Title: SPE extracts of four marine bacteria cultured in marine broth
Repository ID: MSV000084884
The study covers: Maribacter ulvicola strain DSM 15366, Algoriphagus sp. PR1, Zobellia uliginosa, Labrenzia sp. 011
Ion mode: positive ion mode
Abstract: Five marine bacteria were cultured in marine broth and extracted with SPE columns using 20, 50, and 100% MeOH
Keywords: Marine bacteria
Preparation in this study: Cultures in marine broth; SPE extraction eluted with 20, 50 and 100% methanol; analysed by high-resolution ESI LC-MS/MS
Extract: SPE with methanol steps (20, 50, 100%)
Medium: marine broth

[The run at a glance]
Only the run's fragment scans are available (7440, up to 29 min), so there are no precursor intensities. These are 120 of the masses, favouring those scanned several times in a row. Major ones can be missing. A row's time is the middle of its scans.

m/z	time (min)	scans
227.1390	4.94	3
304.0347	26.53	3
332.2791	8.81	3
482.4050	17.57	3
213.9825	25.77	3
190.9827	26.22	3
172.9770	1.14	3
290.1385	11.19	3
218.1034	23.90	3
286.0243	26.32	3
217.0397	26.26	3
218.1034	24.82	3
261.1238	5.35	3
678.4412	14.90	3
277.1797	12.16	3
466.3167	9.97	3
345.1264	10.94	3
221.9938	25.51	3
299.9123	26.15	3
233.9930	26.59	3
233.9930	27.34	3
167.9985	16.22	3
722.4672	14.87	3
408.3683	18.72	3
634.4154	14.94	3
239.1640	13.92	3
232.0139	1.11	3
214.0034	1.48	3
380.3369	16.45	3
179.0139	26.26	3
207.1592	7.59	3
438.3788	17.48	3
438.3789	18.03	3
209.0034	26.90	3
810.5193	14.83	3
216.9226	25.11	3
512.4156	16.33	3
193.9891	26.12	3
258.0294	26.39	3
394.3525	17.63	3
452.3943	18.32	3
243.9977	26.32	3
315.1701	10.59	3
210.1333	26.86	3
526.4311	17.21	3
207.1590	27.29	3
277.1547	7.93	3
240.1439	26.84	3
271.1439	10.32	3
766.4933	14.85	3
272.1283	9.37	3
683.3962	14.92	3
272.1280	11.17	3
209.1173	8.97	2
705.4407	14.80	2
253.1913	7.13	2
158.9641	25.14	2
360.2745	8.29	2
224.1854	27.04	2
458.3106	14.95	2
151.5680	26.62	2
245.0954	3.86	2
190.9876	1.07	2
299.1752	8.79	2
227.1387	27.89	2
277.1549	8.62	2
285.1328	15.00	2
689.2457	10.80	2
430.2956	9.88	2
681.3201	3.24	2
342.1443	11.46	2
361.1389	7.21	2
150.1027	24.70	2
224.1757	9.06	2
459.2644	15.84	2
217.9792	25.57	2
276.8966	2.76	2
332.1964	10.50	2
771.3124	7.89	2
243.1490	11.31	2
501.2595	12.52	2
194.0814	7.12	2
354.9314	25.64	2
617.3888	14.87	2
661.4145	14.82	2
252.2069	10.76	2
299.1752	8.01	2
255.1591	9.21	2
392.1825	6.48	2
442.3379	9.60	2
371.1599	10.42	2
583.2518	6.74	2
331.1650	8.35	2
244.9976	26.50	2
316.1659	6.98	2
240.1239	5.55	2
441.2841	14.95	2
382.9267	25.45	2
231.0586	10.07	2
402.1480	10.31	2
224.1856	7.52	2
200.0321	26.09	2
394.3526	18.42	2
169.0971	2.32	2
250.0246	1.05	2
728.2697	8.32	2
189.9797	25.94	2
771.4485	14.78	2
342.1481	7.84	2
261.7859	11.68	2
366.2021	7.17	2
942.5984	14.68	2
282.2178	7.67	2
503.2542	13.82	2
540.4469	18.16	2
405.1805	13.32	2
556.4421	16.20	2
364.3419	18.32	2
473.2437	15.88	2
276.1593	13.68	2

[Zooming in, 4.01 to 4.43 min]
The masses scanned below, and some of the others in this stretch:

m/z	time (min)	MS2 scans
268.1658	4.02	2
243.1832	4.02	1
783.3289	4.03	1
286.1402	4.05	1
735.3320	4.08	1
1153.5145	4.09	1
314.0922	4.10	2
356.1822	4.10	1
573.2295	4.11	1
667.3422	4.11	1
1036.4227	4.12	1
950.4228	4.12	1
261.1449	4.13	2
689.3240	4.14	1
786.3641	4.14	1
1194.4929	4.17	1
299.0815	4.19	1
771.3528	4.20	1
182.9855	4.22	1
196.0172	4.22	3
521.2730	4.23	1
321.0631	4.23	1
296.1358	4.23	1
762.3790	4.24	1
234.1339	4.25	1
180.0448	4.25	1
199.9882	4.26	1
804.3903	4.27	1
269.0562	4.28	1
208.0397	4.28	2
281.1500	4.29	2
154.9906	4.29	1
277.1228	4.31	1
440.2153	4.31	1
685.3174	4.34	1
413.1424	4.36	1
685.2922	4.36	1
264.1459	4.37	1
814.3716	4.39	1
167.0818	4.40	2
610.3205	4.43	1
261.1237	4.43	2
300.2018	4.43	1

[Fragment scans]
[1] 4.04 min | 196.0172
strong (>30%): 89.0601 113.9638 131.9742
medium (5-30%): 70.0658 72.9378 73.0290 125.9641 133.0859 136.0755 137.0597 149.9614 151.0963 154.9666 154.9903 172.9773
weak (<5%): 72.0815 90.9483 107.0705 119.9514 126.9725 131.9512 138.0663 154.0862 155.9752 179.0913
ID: Probably not a sample metabolite as such: iron adduct ion, FeC6H10N3O+.

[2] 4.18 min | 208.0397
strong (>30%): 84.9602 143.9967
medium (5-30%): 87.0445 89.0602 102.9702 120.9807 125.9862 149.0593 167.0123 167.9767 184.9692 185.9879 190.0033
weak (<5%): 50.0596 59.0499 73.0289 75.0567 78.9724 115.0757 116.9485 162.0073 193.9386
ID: Reads as inorganic or metal-containing ion.

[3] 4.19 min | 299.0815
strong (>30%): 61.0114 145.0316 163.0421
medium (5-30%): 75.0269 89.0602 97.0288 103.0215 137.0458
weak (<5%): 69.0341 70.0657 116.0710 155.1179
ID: 5'-Methylthioinosine, C11H14N4O4S, [M+H]+, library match (level 2). SMILES CSCC1OC(n2cnc3c(=O)nc[nH]c32)C(O)C1O A positional isomer or stereoisomer could give the same spectrum. (Nucleosides, nucleotides, and analogues / 5-deoxyribonucleosides).
Annotated peaks: m/z 61.0114 C2H5S+ | m/z 69.0341 C4H5O+ | m/z 75.0269 C3H7S+ | m/z 97.0288 C5H5O2+ | m/z 103.0215 C4H7OS+ | m/z 137.0458 C5H5N4O+ | m/z 145.0316 C6H9O2S+ | m/z 163.0421 C6H11O3S+

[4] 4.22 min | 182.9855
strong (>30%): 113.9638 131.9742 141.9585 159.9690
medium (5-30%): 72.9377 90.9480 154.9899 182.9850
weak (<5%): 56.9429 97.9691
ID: Reads as inorganic or metal-containing ion.

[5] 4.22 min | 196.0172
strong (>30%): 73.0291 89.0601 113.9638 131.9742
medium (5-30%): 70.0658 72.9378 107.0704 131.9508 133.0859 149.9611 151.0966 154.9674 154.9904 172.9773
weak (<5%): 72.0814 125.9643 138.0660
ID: Probably not a sample metabolite as such: iron adduct ion, FeC6H10N3O+.

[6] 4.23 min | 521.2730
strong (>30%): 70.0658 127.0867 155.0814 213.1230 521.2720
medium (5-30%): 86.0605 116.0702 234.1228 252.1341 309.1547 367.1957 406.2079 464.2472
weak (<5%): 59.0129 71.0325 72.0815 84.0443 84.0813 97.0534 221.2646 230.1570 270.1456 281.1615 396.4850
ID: [M+H]+ of C24H36N6O7; probably NCC(=O)N1CCCC1C(=O)N1CCCC1C(=O)NCC(=O)N1CCCC1C(=O)N1CCCC1C(=O)O or a near isomer. Likely class: Polypeptides.
Annotated peaks: m/z 70.0658 C4H8N+ | m/z 72.0815 C4H10N+ | m/z 86.0605 C4H8NO+ | m/z 116.0702 C5H10NO2+ | m/z 127.0867 C6H11N2O+ | m/z 155.0814 C7H11N2O2+ | m/z 213.1230 C10H17N2O3+ | m/z 234.1228 C12H16N3O2+ | m/z 252.1341 C12H18N3O3+ | m/z 270.1456 C12H20N3O4+ | m/z 309.1547 C14H21N4O4+ | m/z 367.1957 C17H27N4O5+ | m/z 406.2079 C19H28N5O5+ | m/z 521.2720 C24H37N6O7+ precursor

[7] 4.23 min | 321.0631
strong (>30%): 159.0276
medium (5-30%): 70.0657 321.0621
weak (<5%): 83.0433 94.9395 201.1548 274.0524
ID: Appears at about the same time as scan 3, and the two masses fit one molecule, C11H14N4O4S, as [M+H]+ there and [M+Na]+ here. [M+Na]+ of C11H14N4O4S; best candidate, uncertain: 5'-Methylthioinosine, CSCC1OC(n2cnc3c(=O)[nH]cnc32)C(O)C1O.
Possible structures for C11H14N4O4S [M+Na]+ (probability): 5'-Methylthioinosine, CSCC1OC(n2cnc3c(=O)[nH]cnc32)C(O)C1O: 69% | other: 31%
Annotated peaks: m/z 70.0657 C4H8N+ | m/z 159.0276 C5H4N4NaO+ | m/z 321.0621 C11H14N4NaO4S+ precursor

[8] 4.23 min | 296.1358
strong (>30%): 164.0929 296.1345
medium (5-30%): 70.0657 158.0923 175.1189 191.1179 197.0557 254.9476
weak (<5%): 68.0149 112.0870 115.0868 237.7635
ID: [M+H]+ of C12H17N5O4; best candidate, uncertain: N6,N6-Dimethyladenosine, CN(C)c1ncnc2c1ncn2C1OC(CO)C(O)C1O.
Annotated peaks: m/z 70.0657 C4H8N+ | m/z 112.0870 C5H10N3+ | m/z 115.0868 C5H11N2O+ | m/z 158.0923 C6H12N3O2+ | m/z 164.0929 C7H10N5+ | m/z 175.1189 C6H15N4O2+ | m/z 191.1179 C11H15N2O+ | m/z 197.0557 C8H9N2O4+ | m/z 296.1345 C12H18N5O4+ precursor

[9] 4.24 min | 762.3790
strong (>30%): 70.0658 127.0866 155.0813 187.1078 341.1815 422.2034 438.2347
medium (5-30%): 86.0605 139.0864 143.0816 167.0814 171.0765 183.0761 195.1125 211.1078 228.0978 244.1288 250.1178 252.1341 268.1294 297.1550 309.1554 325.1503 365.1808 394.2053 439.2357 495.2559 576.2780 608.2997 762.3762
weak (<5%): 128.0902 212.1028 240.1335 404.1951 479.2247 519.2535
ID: Fragments with one fitting formula: 171.0765 C7H11N2O3+, 143.0816 C6H11N2O2+, 127.0866 C6H11N2O+, 86.0605 C4H8NO+, 70.0658 C4H8N+. Possible markers: 70.0658 (proline immonium).

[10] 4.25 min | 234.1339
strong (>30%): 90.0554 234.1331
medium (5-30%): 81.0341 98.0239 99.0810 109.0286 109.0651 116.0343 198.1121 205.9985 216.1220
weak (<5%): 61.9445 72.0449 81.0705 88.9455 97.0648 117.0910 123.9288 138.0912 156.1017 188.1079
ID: C10H20NO5+; most likely C10H19NO5 as [M+H]+. No structure assigned.
Possible structures for C10H19NO5 [M+H]+ (probability): CC(O)C(C)(C)C(O)C(=O)NCCC(=O)O: 20% | CCC(C)(CO)C(O)C(=O)NCCC(=O)O (in silico): 10% | CC(C)(CCO)C(O)C(=O)NCCC(=O)O: 3% | other: 67%
Annotated peaks: m/z 72.0449 C3H6NO+ | m/z 81.0341 C5H5O+ | m/z 90.0554 C3H8NO2+ | m/z 98.0239 C4H4NO2+ | m/z 99.0810 C6H11O+ | m/z 109.0286 C6H5O2+ | m/z 109.0651 C7H9O+ | m/z 116.0343 C4H6NO3+ | m/z 198.1121 C10H16NO3+ | m/z 216.1220 C10H18NO4+ | m/z 234.1331 C10H20NO5+ precursor

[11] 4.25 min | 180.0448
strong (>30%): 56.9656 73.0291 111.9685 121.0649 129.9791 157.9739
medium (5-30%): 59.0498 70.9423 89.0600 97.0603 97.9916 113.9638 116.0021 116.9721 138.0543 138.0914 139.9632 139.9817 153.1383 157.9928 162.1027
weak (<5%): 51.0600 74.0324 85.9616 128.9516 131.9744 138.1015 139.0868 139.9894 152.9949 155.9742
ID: Fragments with one fitting formula: 89.0600 C4H9O2+, 73.0291 C3H5O2+, 59.0498 C3H7O+.

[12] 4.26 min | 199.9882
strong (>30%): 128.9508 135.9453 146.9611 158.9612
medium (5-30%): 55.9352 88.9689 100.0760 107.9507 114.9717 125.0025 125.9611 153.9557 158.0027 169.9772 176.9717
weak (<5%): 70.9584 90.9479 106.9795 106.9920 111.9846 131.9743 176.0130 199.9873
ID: Reads as inorganic or metal-containing ion.

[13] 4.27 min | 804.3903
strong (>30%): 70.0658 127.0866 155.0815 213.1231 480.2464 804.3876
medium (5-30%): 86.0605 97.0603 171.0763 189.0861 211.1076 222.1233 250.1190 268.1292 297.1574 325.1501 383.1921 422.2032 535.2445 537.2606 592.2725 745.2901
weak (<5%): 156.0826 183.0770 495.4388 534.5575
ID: Fragments with one fitting formula: 171.0763 C7H11N2O3+, 86.0605 C4H8NO+, 70.0658 C4H8N+. Possible markers: 70.0658 (proline immonium).

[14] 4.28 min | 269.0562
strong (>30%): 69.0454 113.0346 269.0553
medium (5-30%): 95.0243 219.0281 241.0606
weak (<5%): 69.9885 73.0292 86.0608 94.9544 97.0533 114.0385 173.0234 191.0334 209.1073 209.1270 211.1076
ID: Mass differences fit CO to 241.0606. Fragments with one fitting formula: 113.0346 C4H5N2O2+, 95.0243 C4H3N2O+, 69.0454 C3H5N2+.

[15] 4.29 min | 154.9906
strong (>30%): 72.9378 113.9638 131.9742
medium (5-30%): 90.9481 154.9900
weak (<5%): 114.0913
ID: Reads as inorganic or metal-containing ion.

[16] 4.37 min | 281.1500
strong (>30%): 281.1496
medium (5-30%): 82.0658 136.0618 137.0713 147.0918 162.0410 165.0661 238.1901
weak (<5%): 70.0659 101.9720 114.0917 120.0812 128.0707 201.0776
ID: Tentative composition C14H21N2O4+. The call may need more than this one scan.
Possible structures for C14H20N2O4 [M+H]+ (probability): COc1cc(C=CC(=O)NCC(O)CCN)ccc1O: 16% | COc1cc(C=CC(O)=NCCC(O)CN)ccc1O: 5% | other: 79%
Annotated peaks: m/z 70.0659 C4H8N+ | m/z 82.0658 C5H8N+ | m/z 114.0917 C6H12NO+ | m/z 120.0812 C8H10N+ | m/z 128.0707 C6H10NO2+ | m/z 137.0713 C7H9N2O+ | m/z 147.0918 C9H11N2+ | m/z 165.0661 C8H9N2O2+ | m/z 201.0776 C12H11NO2+• | m/z 281.1496 C14H21N2O4+ precursor

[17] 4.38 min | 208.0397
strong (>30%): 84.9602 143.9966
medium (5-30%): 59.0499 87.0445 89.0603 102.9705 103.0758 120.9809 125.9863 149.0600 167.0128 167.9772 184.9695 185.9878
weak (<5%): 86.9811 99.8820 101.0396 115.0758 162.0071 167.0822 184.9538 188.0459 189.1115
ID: Reads as inorganic or metal-containing ion. This scan alone may not settle the call.

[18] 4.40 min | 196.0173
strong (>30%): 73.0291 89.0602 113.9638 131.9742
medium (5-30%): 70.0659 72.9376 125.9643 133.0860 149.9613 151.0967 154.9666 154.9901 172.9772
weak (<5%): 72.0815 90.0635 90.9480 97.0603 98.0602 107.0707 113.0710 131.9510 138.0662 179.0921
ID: Probably not a sample metabolite as such: iron adduct ion, FeC6H10N3O+.

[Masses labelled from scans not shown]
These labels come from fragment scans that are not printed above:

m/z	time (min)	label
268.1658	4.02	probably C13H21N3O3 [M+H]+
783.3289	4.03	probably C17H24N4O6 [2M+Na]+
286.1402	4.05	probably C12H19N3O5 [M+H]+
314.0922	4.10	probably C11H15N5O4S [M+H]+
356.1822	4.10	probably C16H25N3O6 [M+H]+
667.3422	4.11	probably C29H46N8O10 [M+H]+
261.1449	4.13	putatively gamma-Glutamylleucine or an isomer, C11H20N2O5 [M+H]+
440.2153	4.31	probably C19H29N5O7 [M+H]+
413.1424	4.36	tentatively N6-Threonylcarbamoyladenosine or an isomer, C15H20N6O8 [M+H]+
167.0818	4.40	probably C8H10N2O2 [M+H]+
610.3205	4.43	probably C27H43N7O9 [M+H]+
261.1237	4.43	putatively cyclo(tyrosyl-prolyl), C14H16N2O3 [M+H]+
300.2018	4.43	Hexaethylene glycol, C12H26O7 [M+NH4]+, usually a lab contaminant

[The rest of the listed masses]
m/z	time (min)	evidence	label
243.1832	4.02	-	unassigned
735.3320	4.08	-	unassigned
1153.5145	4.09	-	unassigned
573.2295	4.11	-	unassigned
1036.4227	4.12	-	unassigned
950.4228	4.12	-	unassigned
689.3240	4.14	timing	probably [M+Na]+ of the molecule that gives 667.3422 (C29H46N8O10)
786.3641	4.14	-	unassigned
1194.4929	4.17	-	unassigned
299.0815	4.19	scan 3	putatively 5'-Methylthioinosine, C11H14N4O4S [M+H]+
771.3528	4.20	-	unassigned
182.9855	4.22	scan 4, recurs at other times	probably an inorganic or metal-containing ion (perhaps background, or a peak's tail)
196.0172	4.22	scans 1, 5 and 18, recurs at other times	probably an iron adduct ion (perhaps background, or a peak's tail)
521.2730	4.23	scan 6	likely NCC(=O)N1CCCC1C(=O)N1CCCC1C(=O)NCC(=O)N1CCCC1C(=O)N1CCCC1C(=O)O or an isomer, C24H36N6O7 [M+H]+
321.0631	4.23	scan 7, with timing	probably [M+Na]+ of the molecule that gives 299.0815 (putatively 5'-Methylthioinosine)
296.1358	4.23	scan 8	tentatively N6,N6-Dimethyladenosine, C12H17N5O4 [M+H]+
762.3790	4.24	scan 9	unassigned
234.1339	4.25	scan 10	probably C10H19NO5 [M+H]+
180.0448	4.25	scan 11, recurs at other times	unassigned (perhaps background, or a peak's tail)
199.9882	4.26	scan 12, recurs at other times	probably an inorganic or metal-containing ion (perhaps background, or a peak's tail)
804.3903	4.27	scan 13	unassigned
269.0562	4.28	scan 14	unassigned
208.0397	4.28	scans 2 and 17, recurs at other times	probably an inorganic or metal-containing ion (perhaps background, or a peak's tail)
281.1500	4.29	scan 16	tentatively C14H21N2O4+
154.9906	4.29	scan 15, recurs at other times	probably an inorganic or metal-containing ion (perhaps background, or a peak's tail)
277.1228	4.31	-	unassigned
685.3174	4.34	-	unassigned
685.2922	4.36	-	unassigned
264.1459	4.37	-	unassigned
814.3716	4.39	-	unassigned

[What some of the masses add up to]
- At 4.11 min, 2 masses probably come from one molecule, C29H46N8O10: 667.3422 [M+H]+ and 689.3240 [M+Na]+.
- At 4.19 min, 2 masses probably come from one molecule, putatively 5'-Methylthioinosine (C11H14N4O4S): 299.0815 [M+H]+ and 321.0631 [M+Na]+.